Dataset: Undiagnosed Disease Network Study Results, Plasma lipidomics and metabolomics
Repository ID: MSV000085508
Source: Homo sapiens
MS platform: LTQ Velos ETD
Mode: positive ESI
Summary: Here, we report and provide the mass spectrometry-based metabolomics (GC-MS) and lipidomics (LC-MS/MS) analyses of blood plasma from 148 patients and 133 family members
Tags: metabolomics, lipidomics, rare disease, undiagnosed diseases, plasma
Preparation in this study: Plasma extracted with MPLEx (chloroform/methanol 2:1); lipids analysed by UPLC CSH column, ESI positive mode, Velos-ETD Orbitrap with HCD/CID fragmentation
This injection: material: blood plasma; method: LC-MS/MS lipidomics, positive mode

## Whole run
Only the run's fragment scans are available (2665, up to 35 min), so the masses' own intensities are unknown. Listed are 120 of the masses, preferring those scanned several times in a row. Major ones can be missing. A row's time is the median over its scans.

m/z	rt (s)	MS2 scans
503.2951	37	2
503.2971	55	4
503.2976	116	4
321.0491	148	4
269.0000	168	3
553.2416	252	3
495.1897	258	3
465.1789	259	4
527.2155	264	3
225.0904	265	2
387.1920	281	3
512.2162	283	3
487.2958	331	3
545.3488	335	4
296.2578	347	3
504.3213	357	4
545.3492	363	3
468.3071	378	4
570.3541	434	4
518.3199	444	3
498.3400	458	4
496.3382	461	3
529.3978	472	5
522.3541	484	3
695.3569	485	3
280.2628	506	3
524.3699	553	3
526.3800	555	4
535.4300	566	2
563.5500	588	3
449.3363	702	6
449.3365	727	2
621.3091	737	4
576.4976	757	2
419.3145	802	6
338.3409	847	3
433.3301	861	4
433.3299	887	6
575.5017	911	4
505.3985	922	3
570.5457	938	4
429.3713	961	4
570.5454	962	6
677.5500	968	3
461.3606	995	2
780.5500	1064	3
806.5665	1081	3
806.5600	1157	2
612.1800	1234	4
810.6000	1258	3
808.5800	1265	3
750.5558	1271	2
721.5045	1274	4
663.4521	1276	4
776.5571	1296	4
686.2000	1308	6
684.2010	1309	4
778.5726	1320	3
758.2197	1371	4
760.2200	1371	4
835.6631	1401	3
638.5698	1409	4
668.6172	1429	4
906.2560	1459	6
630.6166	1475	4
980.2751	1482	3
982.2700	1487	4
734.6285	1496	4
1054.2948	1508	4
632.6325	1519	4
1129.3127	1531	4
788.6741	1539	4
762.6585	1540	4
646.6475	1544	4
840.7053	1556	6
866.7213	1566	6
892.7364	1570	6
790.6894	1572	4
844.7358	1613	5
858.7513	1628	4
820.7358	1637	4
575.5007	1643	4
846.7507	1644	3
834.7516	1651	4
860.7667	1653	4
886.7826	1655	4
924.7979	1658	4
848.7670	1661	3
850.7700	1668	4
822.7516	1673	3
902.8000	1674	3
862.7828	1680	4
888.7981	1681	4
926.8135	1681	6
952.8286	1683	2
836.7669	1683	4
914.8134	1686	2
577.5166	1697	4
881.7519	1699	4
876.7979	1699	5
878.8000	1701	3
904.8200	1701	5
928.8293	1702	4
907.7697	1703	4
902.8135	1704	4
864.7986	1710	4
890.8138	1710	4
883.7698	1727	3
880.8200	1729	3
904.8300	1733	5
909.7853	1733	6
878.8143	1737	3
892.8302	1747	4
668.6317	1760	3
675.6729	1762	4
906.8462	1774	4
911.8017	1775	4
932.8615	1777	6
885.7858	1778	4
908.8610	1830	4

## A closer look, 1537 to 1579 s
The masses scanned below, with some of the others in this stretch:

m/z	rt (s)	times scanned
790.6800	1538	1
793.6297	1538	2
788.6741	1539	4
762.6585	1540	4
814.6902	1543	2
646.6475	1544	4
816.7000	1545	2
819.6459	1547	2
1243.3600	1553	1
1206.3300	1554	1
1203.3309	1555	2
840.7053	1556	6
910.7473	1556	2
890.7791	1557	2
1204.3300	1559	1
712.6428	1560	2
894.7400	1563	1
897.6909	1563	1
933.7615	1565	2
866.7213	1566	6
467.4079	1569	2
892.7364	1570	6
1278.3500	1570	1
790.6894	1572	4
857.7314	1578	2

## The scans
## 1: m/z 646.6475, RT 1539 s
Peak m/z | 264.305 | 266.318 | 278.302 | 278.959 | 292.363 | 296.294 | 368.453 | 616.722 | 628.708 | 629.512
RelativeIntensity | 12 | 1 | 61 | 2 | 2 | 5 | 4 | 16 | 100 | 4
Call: The ion is C43H84NO2+. This scan alone may not settle the call. Some main peaks are unassigned, so the spectrum may be mixed.

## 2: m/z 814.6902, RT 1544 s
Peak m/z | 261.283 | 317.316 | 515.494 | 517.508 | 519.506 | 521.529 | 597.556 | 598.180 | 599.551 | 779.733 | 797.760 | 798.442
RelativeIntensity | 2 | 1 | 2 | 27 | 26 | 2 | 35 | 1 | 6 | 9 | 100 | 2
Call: The ion is C51H92NO6+. This scan alone may not settle the call. Some main peaks are unassigned, so the spectrum may be mixed.

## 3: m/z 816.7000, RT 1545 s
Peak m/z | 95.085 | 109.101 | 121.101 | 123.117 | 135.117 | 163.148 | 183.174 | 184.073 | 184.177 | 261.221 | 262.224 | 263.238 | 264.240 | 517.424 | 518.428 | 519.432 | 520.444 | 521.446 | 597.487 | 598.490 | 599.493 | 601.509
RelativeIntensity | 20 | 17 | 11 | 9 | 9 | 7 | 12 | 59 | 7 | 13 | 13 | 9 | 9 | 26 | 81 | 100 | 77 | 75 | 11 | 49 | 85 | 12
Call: Small ions: 135.117 C10H15+, 123.117 C9H15+, 121.101 C9H13+, 109.101 C8H13+, 95.085 C7H11+.

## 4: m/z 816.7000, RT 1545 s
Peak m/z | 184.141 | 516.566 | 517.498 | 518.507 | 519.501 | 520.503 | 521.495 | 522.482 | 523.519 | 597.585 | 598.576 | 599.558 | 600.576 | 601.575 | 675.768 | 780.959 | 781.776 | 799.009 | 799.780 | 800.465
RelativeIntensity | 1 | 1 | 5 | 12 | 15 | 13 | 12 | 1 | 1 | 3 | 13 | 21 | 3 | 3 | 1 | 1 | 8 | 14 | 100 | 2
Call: Best ion formula, uncertain: C51H92NO6+. The selected precursor is its M+2 isotope peak.

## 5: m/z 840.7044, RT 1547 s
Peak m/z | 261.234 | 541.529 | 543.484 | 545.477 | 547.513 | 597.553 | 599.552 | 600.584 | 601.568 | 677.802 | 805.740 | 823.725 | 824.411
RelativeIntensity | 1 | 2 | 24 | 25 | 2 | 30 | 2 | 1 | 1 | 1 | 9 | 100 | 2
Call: The ion is C53H94NO6+. This scan alone may not settle the call. Some main peaks are unassigned, so the spectrum may be mixed.

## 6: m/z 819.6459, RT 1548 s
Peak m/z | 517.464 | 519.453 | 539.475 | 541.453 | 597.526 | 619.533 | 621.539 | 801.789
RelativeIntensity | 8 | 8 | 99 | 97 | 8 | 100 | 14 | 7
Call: The ion is C51H88NaO6+. This scan alone may not settle the call.

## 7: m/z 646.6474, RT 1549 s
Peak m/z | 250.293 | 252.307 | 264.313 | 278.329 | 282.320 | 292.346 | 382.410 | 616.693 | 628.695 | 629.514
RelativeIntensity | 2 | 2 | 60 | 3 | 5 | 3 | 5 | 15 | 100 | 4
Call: Best ion formula, uncertain: C43H84NO2+. This scan alone may not settle the call. Some main peaks are unassigned, so the spectrum may be mixed.

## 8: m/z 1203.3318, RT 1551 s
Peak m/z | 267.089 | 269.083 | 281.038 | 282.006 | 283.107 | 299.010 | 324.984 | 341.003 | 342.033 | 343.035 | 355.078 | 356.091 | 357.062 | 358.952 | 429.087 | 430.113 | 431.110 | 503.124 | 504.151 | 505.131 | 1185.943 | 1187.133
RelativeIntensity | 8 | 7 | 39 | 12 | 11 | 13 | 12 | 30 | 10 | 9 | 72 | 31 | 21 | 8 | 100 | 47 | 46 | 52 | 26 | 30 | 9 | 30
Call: Likely siloxane background ion. This scan alone may not settle the call. Confidence 0.93.

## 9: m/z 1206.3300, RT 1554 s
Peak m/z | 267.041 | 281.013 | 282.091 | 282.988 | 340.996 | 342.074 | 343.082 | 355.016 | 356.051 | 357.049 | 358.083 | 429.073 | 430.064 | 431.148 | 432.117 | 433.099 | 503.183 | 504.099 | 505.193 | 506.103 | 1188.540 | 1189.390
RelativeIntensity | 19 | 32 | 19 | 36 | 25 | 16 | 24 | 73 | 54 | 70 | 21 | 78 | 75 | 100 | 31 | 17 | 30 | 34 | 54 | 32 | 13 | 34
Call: Likely siloxane background ion. This scan alone may not settle the call. Confidence 0.93.

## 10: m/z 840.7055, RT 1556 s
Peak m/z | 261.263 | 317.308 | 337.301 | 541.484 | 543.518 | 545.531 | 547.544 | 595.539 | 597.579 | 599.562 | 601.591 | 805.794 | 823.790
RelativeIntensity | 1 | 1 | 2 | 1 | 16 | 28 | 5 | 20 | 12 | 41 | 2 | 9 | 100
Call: Best ion formula, uncertain: C53H94NO6+. This scan alone may not settle the call.

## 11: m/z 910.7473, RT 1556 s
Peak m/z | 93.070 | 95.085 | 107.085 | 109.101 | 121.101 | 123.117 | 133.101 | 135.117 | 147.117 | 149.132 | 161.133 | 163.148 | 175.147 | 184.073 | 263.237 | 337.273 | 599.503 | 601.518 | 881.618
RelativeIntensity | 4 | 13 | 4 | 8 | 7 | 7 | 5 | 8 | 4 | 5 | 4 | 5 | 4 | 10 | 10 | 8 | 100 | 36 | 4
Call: Best ion formula, uncertain: C57H100NO7+.

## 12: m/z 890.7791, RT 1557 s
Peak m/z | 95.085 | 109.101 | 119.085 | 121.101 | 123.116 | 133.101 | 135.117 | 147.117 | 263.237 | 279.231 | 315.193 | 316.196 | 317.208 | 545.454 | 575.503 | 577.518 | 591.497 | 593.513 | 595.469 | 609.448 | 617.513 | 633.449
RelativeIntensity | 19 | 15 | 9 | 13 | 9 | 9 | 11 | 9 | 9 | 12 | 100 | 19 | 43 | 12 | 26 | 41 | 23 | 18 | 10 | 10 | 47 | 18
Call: Best ion formula, uncertain: C55H104NO7+. Confidence 0.80.

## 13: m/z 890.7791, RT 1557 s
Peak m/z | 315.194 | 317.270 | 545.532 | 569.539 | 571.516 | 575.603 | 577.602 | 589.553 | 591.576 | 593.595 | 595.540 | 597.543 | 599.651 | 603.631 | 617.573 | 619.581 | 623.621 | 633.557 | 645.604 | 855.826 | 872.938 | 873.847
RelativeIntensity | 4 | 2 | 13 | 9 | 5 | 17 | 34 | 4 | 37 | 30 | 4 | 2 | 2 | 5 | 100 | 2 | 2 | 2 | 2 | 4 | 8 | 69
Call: Best ion formula, uncertain: C55H104NO7+. This scan alone may not settle the call.

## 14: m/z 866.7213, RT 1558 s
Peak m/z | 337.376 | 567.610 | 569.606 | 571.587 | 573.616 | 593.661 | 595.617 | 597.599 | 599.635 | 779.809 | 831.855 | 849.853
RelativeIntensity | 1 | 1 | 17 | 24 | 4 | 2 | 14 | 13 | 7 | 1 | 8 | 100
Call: Best ion formula, uncertain: C55H96NO6+. Some main peaks are unassigned, so the spectrum may be mixed.

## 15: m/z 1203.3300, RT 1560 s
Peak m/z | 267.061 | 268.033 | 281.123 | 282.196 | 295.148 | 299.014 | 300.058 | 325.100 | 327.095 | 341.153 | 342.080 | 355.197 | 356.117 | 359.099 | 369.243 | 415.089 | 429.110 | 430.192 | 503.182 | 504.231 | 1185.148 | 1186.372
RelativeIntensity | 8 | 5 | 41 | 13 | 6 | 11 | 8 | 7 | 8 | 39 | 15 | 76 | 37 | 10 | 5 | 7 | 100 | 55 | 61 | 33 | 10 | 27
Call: Likely siloxane background ion. This scan alone may not settle the call. Confidence 0.93.

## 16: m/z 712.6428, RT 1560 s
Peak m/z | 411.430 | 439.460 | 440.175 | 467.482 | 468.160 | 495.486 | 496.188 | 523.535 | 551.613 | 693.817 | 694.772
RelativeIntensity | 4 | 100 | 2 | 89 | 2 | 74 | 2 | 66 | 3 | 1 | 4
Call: Best ion formula, uncertain: C43H86NO6+.

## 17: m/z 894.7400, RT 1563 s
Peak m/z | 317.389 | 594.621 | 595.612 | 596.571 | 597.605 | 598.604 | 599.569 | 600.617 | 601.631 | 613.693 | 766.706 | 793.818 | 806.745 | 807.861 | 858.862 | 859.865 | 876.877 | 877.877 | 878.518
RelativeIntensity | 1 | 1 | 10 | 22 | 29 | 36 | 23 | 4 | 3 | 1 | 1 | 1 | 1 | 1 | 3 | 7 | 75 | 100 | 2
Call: Best ion formula, uncertain: C57H98NO6+. The selected precursor is its M+2 isotope peak.

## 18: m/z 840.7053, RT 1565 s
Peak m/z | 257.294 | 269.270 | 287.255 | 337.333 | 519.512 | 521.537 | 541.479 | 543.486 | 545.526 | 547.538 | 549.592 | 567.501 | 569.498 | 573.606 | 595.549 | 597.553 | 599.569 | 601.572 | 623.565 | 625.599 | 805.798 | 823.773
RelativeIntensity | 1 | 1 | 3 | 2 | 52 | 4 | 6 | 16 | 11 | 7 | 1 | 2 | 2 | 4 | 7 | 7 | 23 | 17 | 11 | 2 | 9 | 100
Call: Best ion formula, uncertain: C53H94NO6+. This scan alone may not settle the call.

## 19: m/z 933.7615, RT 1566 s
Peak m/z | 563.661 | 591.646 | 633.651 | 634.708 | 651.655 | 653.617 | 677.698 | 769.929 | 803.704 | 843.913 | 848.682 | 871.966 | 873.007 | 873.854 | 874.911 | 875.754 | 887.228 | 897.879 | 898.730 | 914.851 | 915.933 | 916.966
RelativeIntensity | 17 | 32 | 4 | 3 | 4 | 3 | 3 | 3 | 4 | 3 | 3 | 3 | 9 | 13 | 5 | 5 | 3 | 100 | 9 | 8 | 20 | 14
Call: Best ion formula, uncertain: C59H101N2O6+. Another ion of the same compound would help confirm this.

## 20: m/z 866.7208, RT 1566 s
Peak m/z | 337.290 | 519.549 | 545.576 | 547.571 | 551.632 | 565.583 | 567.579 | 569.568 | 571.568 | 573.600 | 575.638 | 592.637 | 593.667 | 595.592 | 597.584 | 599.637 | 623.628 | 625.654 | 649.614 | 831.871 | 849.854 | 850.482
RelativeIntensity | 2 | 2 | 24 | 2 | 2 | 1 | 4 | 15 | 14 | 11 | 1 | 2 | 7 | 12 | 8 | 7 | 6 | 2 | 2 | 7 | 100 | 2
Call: Best ion formula, uncertain: C55H96NO6+. Some main peaks are unassigned, so the spectrum may be mixed.

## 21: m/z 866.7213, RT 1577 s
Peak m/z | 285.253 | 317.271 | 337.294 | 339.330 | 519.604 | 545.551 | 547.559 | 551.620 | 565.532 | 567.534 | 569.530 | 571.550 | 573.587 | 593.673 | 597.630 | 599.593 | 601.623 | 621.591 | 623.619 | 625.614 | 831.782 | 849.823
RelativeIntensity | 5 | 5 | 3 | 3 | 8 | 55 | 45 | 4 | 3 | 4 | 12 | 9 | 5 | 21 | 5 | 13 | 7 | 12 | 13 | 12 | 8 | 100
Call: Best ion formula, uncertain: C55H96NO6+.

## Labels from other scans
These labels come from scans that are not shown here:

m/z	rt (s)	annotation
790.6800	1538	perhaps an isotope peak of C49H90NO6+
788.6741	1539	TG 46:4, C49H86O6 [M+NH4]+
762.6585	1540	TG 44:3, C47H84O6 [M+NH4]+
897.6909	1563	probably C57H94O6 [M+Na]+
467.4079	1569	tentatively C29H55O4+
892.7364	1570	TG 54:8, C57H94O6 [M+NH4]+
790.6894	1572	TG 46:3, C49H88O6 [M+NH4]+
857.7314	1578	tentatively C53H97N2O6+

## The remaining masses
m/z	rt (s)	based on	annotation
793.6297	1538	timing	probably [M+Na]+ of the molecule that gives 788.6741 (TG 46:4)
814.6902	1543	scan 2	probably C51H92NO6+ (the spectrum may be mixed)
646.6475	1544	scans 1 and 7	probably C43H84NO2+ (the spectrum may be mixed)
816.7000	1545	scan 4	perhaps an isotope peak of C51H92NO6+
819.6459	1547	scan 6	probably C51H88NaO6+
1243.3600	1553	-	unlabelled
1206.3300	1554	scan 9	probably a siloxane background ion
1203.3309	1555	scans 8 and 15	probably a siloxane background ion
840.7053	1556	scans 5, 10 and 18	probably C53H94NO6+ (the spectrum may be mixed)
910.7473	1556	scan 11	tentatively C57H100NO7+
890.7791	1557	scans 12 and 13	tentatively C55H104NO7+
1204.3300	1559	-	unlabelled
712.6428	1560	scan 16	tentatively C43H86NO6+
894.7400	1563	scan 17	perhaps an isotope peak of C57H98NO6+
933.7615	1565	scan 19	tentatively C59H101N2O6+
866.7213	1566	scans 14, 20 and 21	tentatively C55H96NO6+ (the spectrum may be mixed)
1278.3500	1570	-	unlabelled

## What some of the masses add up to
- At 1539 s, 2 masses probably come from one molecule, TG 46:4 (C49H86O6): 788.6741 [M+NH4]+ and 793.6297 [M+Na]+.